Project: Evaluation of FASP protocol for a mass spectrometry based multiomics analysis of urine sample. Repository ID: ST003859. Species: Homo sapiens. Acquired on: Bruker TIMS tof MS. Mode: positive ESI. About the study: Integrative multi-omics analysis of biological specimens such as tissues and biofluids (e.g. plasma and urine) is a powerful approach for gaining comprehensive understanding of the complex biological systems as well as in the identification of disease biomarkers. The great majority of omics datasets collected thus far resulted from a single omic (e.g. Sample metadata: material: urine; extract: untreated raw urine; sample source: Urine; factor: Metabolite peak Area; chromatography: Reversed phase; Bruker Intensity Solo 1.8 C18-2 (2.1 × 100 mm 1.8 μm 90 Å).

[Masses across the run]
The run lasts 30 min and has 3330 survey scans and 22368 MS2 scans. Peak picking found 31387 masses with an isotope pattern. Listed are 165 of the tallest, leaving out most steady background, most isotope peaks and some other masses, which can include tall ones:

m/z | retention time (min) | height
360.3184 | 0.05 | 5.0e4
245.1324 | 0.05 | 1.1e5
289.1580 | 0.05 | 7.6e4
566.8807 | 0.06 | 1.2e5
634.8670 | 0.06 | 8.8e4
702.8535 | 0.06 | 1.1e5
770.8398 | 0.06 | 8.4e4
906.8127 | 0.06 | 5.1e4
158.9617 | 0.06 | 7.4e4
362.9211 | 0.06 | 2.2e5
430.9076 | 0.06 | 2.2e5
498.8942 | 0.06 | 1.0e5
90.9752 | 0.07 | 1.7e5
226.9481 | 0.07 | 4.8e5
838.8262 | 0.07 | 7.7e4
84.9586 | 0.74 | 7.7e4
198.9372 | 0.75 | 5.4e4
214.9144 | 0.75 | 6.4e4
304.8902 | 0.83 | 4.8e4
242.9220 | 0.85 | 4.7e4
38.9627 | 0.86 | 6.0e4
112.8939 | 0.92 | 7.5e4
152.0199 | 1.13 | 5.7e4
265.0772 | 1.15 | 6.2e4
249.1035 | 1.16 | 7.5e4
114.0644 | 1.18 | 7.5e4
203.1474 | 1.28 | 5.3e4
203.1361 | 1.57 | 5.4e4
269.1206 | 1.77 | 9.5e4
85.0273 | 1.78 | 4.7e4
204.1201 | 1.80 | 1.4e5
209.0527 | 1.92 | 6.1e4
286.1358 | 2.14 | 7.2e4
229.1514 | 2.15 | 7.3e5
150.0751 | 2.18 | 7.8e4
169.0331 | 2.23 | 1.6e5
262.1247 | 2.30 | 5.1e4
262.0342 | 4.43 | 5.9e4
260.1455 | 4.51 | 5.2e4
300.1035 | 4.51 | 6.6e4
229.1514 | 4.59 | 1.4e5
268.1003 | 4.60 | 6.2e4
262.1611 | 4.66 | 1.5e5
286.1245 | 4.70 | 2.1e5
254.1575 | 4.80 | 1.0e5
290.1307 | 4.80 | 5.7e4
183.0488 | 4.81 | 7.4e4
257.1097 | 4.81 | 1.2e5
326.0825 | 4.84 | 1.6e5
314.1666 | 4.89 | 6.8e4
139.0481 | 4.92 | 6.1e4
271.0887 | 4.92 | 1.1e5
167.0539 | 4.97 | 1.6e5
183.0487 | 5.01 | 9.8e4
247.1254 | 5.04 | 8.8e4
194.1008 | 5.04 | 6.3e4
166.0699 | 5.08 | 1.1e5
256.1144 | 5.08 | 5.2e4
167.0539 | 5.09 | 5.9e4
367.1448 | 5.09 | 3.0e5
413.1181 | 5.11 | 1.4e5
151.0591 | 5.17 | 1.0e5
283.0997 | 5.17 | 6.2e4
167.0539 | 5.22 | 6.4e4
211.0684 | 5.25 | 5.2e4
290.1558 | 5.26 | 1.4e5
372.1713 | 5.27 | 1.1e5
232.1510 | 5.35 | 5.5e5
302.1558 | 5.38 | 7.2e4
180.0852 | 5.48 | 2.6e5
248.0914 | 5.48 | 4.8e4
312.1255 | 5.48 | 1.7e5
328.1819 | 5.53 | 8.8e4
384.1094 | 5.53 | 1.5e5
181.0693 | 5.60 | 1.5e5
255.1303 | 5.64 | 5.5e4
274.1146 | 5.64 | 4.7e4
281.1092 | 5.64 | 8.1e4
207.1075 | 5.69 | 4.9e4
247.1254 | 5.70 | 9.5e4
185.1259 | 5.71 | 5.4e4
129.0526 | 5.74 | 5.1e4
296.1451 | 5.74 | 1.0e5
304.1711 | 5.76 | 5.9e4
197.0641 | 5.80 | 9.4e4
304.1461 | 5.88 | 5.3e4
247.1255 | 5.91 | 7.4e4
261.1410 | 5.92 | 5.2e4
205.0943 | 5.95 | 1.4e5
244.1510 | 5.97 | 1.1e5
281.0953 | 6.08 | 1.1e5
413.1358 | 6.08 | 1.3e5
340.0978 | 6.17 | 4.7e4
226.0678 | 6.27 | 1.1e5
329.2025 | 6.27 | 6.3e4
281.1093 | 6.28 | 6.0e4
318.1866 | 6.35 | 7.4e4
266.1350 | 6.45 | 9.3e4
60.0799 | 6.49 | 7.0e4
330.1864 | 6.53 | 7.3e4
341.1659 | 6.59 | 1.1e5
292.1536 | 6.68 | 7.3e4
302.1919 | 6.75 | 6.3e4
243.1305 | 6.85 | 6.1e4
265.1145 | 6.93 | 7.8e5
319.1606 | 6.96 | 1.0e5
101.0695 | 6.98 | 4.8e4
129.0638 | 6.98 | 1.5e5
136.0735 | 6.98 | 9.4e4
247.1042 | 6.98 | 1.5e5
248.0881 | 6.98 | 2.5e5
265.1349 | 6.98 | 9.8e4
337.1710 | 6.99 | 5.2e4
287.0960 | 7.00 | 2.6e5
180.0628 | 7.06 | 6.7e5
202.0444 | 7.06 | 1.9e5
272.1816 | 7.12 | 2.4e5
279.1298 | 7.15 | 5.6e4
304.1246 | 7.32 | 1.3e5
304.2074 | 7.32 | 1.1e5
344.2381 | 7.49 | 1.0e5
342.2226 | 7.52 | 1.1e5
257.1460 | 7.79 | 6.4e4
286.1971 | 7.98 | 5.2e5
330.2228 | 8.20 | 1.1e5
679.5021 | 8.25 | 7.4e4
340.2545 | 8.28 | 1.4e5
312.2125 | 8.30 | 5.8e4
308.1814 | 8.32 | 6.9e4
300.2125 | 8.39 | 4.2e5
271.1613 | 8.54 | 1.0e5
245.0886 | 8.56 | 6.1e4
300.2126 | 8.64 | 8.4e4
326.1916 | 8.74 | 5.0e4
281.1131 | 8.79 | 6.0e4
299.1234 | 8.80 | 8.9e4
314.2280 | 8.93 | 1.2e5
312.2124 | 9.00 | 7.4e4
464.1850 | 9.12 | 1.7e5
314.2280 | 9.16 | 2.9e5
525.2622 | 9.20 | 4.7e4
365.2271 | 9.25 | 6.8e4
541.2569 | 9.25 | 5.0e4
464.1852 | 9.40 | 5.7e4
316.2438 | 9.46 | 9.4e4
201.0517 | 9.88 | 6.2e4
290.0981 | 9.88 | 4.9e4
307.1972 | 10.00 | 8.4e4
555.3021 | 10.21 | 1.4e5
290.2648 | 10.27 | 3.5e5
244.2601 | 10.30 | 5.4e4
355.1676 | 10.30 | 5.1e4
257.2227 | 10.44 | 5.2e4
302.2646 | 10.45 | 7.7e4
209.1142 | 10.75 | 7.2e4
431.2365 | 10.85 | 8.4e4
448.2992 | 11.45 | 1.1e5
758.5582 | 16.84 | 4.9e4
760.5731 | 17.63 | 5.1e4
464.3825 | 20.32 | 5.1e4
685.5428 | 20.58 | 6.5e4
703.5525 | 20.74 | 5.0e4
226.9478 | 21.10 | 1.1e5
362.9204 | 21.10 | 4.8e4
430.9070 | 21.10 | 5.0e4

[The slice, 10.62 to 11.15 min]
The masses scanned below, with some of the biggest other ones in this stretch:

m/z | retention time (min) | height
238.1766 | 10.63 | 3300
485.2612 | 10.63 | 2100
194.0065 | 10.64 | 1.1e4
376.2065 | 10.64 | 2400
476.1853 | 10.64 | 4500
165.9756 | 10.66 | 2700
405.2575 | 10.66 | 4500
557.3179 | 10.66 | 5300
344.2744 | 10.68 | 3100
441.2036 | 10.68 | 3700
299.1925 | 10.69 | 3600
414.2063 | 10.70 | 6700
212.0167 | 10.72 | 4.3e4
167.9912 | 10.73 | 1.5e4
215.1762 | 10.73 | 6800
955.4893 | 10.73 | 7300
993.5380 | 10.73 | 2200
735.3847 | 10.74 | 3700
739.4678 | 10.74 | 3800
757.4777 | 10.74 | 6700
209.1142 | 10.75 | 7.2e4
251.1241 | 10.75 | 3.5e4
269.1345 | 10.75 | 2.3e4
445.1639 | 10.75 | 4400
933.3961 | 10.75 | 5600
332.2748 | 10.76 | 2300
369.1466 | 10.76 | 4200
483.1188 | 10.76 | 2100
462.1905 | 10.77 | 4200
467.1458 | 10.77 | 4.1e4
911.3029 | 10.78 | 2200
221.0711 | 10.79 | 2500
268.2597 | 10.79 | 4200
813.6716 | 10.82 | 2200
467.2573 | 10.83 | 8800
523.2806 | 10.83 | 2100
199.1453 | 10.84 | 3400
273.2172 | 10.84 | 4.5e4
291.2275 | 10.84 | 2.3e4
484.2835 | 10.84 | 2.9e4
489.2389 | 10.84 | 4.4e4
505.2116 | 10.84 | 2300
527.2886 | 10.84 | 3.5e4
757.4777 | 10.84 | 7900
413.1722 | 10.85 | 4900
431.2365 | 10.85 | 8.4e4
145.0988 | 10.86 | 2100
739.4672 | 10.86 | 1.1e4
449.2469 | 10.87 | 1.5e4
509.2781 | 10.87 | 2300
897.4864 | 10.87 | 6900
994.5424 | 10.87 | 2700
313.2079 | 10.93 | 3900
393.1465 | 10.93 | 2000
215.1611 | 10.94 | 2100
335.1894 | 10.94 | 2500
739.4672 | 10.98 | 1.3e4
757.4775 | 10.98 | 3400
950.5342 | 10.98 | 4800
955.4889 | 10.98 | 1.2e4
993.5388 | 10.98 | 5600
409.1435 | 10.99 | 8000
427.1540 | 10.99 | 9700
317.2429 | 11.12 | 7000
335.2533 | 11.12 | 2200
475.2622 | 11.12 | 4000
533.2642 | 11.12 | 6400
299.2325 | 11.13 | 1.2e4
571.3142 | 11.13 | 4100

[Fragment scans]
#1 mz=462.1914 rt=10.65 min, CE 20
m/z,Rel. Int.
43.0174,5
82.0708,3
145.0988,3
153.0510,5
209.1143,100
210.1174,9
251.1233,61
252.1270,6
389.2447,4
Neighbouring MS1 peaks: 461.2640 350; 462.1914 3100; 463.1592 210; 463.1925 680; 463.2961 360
Likely formula C20H28O11 ([M+NH4]+, ion C20H32NO11+). (p = 0.95).
Annotated peaks:
- 209.1143 = C12H17O3+
- 43.0174 = C2H3O+

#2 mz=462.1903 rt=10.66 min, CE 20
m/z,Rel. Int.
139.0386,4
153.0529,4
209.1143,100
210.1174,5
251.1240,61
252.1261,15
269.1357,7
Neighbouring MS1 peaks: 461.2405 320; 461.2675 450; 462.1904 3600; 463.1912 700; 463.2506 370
Likely formula C20H28O11 ([M+NH4]+, ion C20H32NO11+). (p = 0.97).
Annotated peaks:
- 269.1357 = C14H21O5+
- 251.1240 = C14H19O4+
- 209.1143 = C12H17O3+
- 139.0386 = C7H7O3+

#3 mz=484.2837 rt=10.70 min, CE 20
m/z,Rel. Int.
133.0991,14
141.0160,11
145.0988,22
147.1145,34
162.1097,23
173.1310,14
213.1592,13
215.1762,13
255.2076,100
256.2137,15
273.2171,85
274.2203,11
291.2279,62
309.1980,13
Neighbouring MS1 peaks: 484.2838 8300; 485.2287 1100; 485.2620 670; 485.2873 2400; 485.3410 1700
Composition C25H42NO8+; not identified further. (p = 1.00).
Annotated peaks:
- 291.2279 = C19H31O2+
- 273.2171 = C19H29O+
- 255.2076 = C19H27+
- 215.1762 = C16H23+
- 173.1310 = C13H17+
- 162.1097 = C7H16NO3+
- 147.1145 = C11H15+
- 145.0988 = C11H13+
- 141.0160 = C6H5O4+
- 133.0991 = C10H13+

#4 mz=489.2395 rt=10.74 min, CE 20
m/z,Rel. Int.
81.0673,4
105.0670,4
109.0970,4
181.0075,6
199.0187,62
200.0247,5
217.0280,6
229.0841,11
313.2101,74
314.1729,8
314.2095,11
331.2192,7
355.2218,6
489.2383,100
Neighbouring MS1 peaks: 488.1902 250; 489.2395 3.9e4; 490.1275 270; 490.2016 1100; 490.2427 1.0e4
Elutes with scan 3, and together they fit one molecule, C25H38O8, as [M+NH4]+ there and [M+Na]+ here. Likely Androsterone glucuronide, CC12CCC3C(CCC4CC(OC5OC(C(=O)O)C(O)C(O)C5O)CCC43C)C1CCC2=O or a close isomer (C25H38O8, [M+Na]+). (p = 0.86).
Annotated peaks:
- 489.2383 = precursor
- 331.2192 = C19H32NaO3+
- 313.2101 = C19H30NaO2+

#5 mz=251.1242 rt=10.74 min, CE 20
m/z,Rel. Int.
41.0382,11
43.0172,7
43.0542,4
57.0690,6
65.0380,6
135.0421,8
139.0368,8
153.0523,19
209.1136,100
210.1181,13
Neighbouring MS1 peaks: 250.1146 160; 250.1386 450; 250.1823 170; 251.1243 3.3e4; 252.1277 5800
Ion formula probably C14H19O4+. This ion alone may not settle the call. Some main peaks are unassigned, so the spectrum may be mixed.

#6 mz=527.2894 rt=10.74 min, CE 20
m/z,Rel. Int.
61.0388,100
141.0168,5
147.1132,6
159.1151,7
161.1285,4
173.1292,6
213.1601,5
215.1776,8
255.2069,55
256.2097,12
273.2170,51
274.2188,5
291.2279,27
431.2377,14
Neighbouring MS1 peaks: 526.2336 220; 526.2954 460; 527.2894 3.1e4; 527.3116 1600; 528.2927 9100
Tentative formulas, best first: C30H43N2O4S+, score 0.09. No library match.

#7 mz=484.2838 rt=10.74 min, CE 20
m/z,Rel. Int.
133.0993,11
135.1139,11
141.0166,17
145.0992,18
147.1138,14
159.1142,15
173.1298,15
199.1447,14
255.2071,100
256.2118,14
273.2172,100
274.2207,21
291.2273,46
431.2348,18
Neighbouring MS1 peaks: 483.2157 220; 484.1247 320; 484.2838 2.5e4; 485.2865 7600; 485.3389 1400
Comes out with scan 4, and together they fit one molecule, C25H38O8, as [M+Na]+ there and [M+NH4]+ here. Likely Androsterone glucuronide, CC12CCC3C(CCC4CC(OC5OC(C(=O)O)C(O)C(O)C5O)CCC43C)C1CCC2=O or a close isomer (C25H38O8, [M+NH4]+). (p = 0.74). Likely class: Steroids and steroid derivatives.
Annotated peaks:
- 291.2273 = C19H31O2+
- 273.2172 = C19H29O+
- 255.2071 = C19H27+
- 173.1298 = C13H17+
- 159.1142 = C12H15+
- 145.0992 = C11H13+
- 141.0166 = C6H5O4+
- 133.0993 = C10H13+

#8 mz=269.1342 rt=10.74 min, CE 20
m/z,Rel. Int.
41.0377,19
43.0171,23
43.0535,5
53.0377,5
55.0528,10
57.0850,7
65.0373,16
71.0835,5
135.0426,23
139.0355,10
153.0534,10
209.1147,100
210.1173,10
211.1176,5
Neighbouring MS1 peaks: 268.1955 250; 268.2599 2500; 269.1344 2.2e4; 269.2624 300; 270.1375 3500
Ion formula probably C14H21O5+. (p = 0.61).
Candidates for C14H20O5 [M+H]+, with the chance of each:
- CCCCCc1oc(CCC(=O)O)c(C(=O)O)c1C (0.48)
- other (0.52)
Annotated peaks:
- 209.1147 = C12H17O3+
- 153.0534 = C8H9O3+
- 135.0426 = C8H7O2+
- 71.0835 = C5H11+
- 65.0373 = C5H5+
- 55.0528 = C4H7+
- 53.0377 = C4H5+
- 43.0535 = C3H7+
- 43.0171 = C2H3O+
- 41.0377 = C3H5+

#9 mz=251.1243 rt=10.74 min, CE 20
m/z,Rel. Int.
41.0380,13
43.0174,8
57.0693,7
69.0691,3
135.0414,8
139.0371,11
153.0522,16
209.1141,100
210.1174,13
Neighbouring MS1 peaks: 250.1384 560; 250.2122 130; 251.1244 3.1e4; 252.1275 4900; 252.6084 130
Losses from the precursor: C2H2O to 209.1141. By mass alone: 57.0693 C4H9+, 43.0174 C2H3O+, 41.0380 C3H5+. Tentative formulas, best first: C14H19O4+, score 0.45; C12H20NaO4+, score 0.11. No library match.

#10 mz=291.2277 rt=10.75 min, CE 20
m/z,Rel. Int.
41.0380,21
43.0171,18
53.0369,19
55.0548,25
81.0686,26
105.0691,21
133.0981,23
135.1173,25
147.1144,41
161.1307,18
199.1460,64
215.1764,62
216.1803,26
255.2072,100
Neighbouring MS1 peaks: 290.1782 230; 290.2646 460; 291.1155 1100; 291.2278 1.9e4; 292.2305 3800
Elutes with scan 3, whose fragments include this mass, so it may be a piece broken off in the ion source. Going by this scan only: Likely formula C19H30O2 ([M+H]+, ion C19H31O2+). (p = 0.91).
Candidates for C19H30O2 [M+H]+, with the chance of each:
- Androsterone, CC12CCC3C(CCC4CC(O)CCC43C)C1CCC2=O (0.23)
- CC12CCC(O)CC1CCC1C3CCC(=O)CC3CCC12 (0.06)
- 3-Hydroxyandrostan-16-one, CC12CCC3C(CCC4CC(O)CCC43C)C1CC(=O)C2 (0.06)
- CC12CCC3C(CCC4(C)C(=O)CCC34)C1CCC(O)C2 (0.03)
- other (0.62)
Annotated peaks:
- 255.2072 = C19H27+
- 215.1764 = C16H23+
- 161.1307 = C12H17+
- 147.1144 = C11H15+
- 135.1173 = C10H15+
- 105.0691 = C8H9+
- 81.0686 = C6H9+
- 55.0548 = C4H7+
- 53.0369 = C4H5+
- 43.0171 = C2H3O+
- 41.0380 = C3H5+

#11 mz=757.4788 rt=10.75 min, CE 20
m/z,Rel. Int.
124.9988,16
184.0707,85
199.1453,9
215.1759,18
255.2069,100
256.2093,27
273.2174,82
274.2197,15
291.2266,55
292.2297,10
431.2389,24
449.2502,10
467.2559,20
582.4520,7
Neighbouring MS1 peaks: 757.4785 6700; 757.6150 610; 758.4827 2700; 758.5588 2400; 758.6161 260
No formula scored well. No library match.

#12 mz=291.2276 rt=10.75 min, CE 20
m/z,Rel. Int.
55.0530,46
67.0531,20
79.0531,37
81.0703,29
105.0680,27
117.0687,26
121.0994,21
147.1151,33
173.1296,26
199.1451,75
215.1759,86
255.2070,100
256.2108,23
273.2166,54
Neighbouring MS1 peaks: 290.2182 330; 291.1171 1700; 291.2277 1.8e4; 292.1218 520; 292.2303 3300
Elutes with scan 3, which has this ion among its fragments, so it may be a piece formed before the scan. From this scan alone: Likely formula C19H30O2 ([M+H]+, ion C19H31O2+). (p = 0.89).
Candidates for C19H30O2 [M+H]+, with the chance of each:
- Androsterone, CC12CCC3C(CCC4CC(O)CCC43C)C1CCC2=O (0.22)
- CC12CCC(O)CC1CCC1C3CCC(=O)CC3CCC12 (0.06)
- 3-Hydroxyandrostan-16-one, CC12CCC3C(CCC4CC(O)CCC43C)C1CC(=O)C2 (0.06)
- CC12CCC3C(CCC4(C)C(=O)CCC34)C1CCC(O)C2 (0.03)
- other (0.63)
Annotated peaks:
- 273.2166 = C19H29O+
- 255.2070 = C19H27+
- 215.1759 = C16H23+
- 173.1296 = C13H17+
- 147.1151 = C11H15+
- 121.0994 = C9H13+
- 117.0687 = C9H9+
- 105.0680 = C8H9+
- 81.0703 = C6H9+
- 79.0531 = C6H7+
- 67.0531 = C5H7+
- 55.0530 = C4H7+

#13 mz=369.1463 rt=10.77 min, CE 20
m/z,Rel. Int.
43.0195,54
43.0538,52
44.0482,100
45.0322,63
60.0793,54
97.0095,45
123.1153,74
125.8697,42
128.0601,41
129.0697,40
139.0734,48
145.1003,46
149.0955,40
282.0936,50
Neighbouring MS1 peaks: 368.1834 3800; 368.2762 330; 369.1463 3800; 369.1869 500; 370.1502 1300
By mass alone: 60.0793 C3H10N+, 45.0322 C2H5O+, 44.0482 C2H6N+, 43.0538 C3H7+, 43.0195 C2H3O+. Tentative formulas, best first: C17H25N2O5S+, score 0.09. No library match.

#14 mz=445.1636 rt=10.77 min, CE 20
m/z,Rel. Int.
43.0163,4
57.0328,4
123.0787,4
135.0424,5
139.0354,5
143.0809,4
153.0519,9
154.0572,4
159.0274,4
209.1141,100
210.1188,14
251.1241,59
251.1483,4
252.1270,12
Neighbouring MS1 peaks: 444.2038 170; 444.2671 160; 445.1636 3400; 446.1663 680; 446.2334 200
Comes out with scan 1, and together they fit one molecule, C20H28O11, as [M+NH4]+ there and [M+H]+ here. That would make the ion C20H29O11+.
Annotated peaks:
- 251.1483 = C11H23O6+
- 251.1241 = C14H19O4+
- 209.1141 = C12H17O3+
- 135.0424 = C8H7O2+
- 57.0328 = C3H5O+

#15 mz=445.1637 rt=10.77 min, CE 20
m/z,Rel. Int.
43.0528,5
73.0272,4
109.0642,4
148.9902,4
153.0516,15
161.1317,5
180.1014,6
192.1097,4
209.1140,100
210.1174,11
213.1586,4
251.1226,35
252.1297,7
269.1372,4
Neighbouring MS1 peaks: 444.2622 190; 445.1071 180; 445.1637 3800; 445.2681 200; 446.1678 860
Elutes with scan 1, and together they fit one molecule, C20H28O11, as [M+NH4]+ there and [M+H]+ here. So this ion is probably C20H29O11+.
Annotated peaks:
- 269.1372 = C14H21O5+
- 209.1140 = C12H17O3+
- 161.1317 = C12H17+
- 43.0528 = C3H7+

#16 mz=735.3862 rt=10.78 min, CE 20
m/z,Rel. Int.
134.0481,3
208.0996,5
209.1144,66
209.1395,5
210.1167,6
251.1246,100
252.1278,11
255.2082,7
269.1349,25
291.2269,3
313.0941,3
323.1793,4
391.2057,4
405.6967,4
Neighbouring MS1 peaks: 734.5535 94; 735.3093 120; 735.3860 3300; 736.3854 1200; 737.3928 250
No formula scored well. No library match.

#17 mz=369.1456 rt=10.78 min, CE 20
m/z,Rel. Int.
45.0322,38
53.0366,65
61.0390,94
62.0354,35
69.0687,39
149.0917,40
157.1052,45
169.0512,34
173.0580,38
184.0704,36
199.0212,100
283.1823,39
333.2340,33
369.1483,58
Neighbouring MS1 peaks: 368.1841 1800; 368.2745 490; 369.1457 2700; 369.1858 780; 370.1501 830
By mass alone: 69.0687 C5H9+, 45.0322 C2H5O+. No formula scored well. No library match.

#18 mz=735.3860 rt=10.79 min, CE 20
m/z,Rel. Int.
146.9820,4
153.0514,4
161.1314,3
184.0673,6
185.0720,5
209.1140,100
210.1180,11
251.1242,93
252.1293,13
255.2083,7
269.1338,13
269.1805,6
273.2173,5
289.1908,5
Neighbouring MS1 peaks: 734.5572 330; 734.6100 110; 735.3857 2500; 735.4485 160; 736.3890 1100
No formula scored well. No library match.

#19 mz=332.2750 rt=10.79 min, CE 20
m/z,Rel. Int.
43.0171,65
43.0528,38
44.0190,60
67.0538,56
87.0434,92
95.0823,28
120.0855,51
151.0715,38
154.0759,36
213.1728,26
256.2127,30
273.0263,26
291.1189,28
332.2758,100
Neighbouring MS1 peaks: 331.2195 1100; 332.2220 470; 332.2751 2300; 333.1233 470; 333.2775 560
Ion formula probably C18H38NO4+. This scan alone may not settle the call. Some main peaks are unassigned, so the spectrum may be mixed.

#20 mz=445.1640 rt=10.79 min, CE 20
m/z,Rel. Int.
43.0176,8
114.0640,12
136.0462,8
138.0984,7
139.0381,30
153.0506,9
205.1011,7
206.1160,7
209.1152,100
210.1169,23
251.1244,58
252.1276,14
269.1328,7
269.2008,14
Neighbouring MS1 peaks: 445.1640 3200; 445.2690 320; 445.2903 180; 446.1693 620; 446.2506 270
Elutes with scan 1, and the two masses fit one molecule, C20H28O11, as [M+NH4]+ there and [M+H]+ here. The ion is then C20H29O11+.
Candidates for C20H28O11 [M+H]+, with the chance of each:
- CCCCCc1oc(CCC(=O)OC2OC(C(=O)O)C(O)C(O)C2O)c(C(=O)O)c1C (in silico) (0.10)
- other (0.90)
Annotated peaks:
- 251.1244 = C14H19O4+
- 209.1152 = C12H17O3+
- 205.1011 = C16H13+
- 139.0381 = C7H7O3+
- 43.0176 = C2H3O+

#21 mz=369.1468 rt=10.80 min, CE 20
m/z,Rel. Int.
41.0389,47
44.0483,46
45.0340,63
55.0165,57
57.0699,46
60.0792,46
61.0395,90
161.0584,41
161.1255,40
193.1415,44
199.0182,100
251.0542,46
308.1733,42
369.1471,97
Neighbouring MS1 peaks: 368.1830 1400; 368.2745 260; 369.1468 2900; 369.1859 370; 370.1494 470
By mass alone: 60.0792 C3H10N+, 57.0699 C4H9+, 55.0165 C3H3O+, 45.0340 C2H5O+, 44.0483 C2H6N+, 41.0389 C3H5+. No formula scored well. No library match.

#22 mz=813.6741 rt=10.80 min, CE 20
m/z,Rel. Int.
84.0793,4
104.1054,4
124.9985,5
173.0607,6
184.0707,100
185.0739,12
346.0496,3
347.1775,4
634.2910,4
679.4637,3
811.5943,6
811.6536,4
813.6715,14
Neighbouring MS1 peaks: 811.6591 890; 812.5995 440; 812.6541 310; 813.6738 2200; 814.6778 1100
Probably SM 42:2;O2, C47H93N2O6P, as [M+H]+. (p = 0.88).
Annotated peaks:
- 813.6715 = precursor
- 184.0707 = C5H15NO4P+
- 173.0607 = C11H9O2+
- 84.0793 = C5H10N+

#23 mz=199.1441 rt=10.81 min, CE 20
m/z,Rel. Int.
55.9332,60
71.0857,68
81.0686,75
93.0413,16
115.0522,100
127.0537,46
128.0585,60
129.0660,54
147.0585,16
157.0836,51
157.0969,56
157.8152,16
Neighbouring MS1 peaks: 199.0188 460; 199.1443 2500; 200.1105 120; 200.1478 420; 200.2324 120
Losses from the precursor: C3H6 to 157.0969. By mass alone: 71.0857 C5H11+. Tentative formulas, best first: C10H19N2O2+, score 0.12. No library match.

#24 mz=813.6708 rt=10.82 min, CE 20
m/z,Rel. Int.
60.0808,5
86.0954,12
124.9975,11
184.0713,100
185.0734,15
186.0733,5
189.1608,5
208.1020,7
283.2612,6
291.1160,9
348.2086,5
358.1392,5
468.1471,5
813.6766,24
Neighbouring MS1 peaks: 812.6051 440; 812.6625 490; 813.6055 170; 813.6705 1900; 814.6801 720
[M+H]+ of SM 42:2;O2, C47H93N2O6P. This scan alone may not settle the call. (p = 0.93).
Annotated peaks:
- 813.6766 = precursor
- 283.2612 = C18H35O2+
- 184.0713 = C5H15NO4P+
- 86.0954 = C5H12N+
- 60.0808 = C3H10N+

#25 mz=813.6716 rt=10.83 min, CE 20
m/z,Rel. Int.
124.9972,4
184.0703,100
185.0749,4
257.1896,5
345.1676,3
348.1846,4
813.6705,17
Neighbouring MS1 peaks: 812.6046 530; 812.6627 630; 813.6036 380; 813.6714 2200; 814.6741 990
[M+H]+ of SM 42:2;O2, C47H93N2O6P. (p = 0.92).
Annotated peaks:
- 813.6705 = precursor
- 257.1896 = C18H25O+
- 184.0703 = C5H15NO4P+

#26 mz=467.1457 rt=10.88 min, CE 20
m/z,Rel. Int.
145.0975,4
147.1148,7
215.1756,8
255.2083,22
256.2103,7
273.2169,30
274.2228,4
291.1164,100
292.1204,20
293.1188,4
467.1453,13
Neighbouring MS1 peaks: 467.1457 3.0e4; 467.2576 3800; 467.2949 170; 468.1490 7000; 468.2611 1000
This mass peaks at the same time as that of scan 1, and the two masses fit one molecule, C20H28O11, as [M+NH4]+ there and [M+Na]+ here. The ion is then C20H28NaO11+.
Candidates for C20H28O11 [M+Na]+, with the chance of each:
- CC12CCC(C(=O)OC3OC(C(=O)O)C(O)C(O)C3O)C(CCC(=O)O)C1CCC2=O (0.16)
- other (0.84)
Annotated peaks:
- 467.1453 = precursor
- 291.1164 = C14H20NaO5+

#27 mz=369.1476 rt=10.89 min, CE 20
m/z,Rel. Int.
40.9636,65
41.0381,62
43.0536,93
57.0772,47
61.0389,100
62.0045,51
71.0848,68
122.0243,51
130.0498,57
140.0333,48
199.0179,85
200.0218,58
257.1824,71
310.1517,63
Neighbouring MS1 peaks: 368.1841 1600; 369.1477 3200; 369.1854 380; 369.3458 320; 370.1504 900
By mass alone: 71.0848 C5H11+, 43.0536 C3H7+, 41.0381 C3H5+. No formula scored well. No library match.

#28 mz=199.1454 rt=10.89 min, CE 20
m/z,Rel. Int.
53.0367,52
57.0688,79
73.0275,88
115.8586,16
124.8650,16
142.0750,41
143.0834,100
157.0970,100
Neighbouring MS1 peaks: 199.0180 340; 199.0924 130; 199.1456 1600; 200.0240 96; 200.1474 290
Composition C15H19+; not identified further. This scan alone may not settle the call. Some main peaks are unassigned, so the spectrum may be mixed.

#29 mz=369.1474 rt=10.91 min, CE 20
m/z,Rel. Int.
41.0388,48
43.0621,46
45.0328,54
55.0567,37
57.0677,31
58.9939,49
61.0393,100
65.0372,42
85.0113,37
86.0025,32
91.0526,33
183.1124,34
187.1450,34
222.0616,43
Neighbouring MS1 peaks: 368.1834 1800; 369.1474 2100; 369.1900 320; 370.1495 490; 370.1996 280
By mass alone: 57.0677 C4H9+, 45.0328 C2H5O+, 41.0388 C3H5+. No formula scored well. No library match.

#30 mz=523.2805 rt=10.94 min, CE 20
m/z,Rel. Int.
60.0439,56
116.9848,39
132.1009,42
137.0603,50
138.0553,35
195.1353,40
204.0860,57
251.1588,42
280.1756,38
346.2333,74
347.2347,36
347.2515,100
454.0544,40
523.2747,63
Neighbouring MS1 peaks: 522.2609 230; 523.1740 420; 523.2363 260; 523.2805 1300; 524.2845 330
Losses from the precursor: C6H8O6 to 347.2515. By mass alone: 60.0439 C2H6NO+. No formula scored well. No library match.

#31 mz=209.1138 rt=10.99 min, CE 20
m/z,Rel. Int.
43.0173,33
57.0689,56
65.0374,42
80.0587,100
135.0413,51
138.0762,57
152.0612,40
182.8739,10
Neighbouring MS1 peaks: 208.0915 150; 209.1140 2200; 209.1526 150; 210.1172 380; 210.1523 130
Ion formula probably C12H17O3+. This scan alone may not settle the call. Some main peaks are unassigned, so the spectrum may be mixed.

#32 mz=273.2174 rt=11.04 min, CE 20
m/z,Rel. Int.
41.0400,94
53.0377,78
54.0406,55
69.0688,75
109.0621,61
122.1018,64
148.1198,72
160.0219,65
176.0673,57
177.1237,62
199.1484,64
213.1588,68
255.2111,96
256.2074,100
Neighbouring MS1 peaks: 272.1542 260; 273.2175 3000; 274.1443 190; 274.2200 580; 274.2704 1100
This mass peaks at the same time as that of scan 10, and together they fit one molecule, C19H30O2, as [M+H]+ there and [M+H-H2O]+ here. The ion is then C19H29O+.

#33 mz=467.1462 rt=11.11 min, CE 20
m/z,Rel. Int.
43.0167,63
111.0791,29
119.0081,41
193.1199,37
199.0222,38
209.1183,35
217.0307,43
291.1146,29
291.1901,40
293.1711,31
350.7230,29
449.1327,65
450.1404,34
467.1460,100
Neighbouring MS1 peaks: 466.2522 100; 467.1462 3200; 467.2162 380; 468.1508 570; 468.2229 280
This mass peaks at the same time as that of scan 1, and the two masses fit one molecule, C20H28O11, as [M+NH4]+ there and [M+Na]+ here. The ion is then C20H28NaO11+.
Annotated peaks:
- 467.1460 = precursor
- 209.1183 = C12H17O3+
- 119.0081 = C5H4NaO2+
- 43.0167 = C2H3O+

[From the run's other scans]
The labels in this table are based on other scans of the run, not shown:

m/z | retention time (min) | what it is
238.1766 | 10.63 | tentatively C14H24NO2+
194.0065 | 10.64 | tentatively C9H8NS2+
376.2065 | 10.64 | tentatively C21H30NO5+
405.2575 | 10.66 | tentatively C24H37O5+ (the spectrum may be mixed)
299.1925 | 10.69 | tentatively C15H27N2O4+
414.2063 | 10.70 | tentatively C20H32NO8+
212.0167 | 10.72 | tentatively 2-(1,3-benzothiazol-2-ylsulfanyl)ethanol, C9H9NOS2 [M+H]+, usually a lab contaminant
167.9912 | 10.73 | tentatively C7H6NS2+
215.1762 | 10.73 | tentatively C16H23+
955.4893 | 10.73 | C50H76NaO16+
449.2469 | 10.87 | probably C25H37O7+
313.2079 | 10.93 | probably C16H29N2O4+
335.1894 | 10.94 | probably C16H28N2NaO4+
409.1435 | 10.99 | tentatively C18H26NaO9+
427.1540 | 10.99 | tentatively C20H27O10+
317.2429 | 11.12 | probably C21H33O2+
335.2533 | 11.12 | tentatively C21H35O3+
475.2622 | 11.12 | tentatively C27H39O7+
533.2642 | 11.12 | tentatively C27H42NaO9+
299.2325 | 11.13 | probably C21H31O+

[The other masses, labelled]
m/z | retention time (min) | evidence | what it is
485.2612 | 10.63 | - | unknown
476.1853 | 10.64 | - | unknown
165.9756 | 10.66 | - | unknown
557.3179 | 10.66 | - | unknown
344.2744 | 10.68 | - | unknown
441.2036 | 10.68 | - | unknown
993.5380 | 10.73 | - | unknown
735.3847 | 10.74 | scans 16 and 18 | unknown
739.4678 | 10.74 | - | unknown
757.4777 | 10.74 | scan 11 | unknown
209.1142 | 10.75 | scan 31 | tentatively C12H17O3+ (the spectrum may be mixed)
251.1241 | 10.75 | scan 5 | tentatively C14H19O4+ (the spectrum may be mixed)
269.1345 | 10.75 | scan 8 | tentatively C14H21O5+
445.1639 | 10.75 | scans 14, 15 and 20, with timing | probably [M+H]+ of the molecule that gives 467.1458 (C20H28O11)
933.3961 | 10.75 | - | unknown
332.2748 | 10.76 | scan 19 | tentatively C18H38NO4+ (the spectrum may be mixed)
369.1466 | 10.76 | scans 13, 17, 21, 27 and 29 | unknown
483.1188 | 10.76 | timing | probably [M+K]+ of the molecule that gives 467.1458 (C20H28O11)
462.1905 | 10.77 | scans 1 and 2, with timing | probably [M+NH4]+ of the molecule that gives 467.1458 (C20H28O11)
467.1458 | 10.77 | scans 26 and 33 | probably C20H28O11 [M+Na]+
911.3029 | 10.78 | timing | probably [2M+Na]+ of the molecule that gives 467.1458 (C20H28O11)
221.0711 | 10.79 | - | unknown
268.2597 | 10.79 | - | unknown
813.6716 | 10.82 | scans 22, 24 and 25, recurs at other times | likely SM 42:2;O2, C47H93N2O6P [M+H]+ (perhaps background, or a peak's tail)
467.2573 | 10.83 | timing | probably [M+H]+ of the molecule that gives 489.2389 (likely Androsterone glucuronide or an isomer)
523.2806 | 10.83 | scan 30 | unknown
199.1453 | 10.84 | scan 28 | probably C15H19+ (the spectrum may be mixed)
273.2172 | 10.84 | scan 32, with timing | probably [M+H-H2O]+ of the molecule that gives 291.2275 (C19H30O2)
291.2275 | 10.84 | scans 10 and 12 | probably C19H30O2 [M+H]+
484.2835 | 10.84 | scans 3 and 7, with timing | probably [M+NH4]+ of the molecule that gives 489.2389 (likely Androsterone glucuronide or an isomer)
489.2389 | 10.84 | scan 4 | likely Androsterone glucuronide or an isomer, C25H38O8 [M+Na]+
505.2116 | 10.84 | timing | probably [M+K]+ of the molecule that gives 489.2389 (likely Androsterone glucuronide or an isomer)
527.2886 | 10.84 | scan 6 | unknown
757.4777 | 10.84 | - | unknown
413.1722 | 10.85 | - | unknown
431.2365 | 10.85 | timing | probably [M+H-H2O]+ of the molecule that gives 449.2469 (C25H36O7)
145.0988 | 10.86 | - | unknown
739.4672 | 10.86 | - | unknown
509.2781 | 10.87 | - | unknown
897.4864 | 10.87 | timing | probably [2M+H]+ of the molecule that gives 449.2469 (C25H36O7)
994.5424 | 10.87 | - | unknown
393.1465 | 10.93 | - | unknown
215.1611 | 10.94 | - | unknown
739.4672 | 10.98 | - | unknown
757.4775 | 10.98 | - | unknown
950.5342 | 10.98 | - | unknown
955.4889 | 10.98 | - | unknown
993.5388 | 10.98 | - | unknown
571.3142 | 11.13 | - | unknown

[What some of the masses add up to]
- At 10.77 min, 5 masses probably come from one molecule, C20H28O11: 467.1458 [M+Na]+, 445.1639 [M+H]+, 462.1905 [M+NH4]+, 483.1188 [M+K]+ and 911.3029 [2M+Na]+.
- At 10.84 min, 4 masses probably come from one molecule, likely Androsterone glucuronide or an isomer (C25H38O8): 489.2389 [M+Na]+, 467.2573 [M+H]+, 484.2835 [M+NH4]+ and 505.2116 [M+K]+.
- At 10.84 min, 2 masses probably come from one molecule, C19H30O2: 291.2275 [M+H]+ and 273.2172 [M+H-H2O]+.
- At 10.87 min, 3 masses probably come from one molecule, C25H36O7: 449.2469 [M+H]+, 431.2365 [M+H-H2O]+ and 897.4864 [2M+H]+.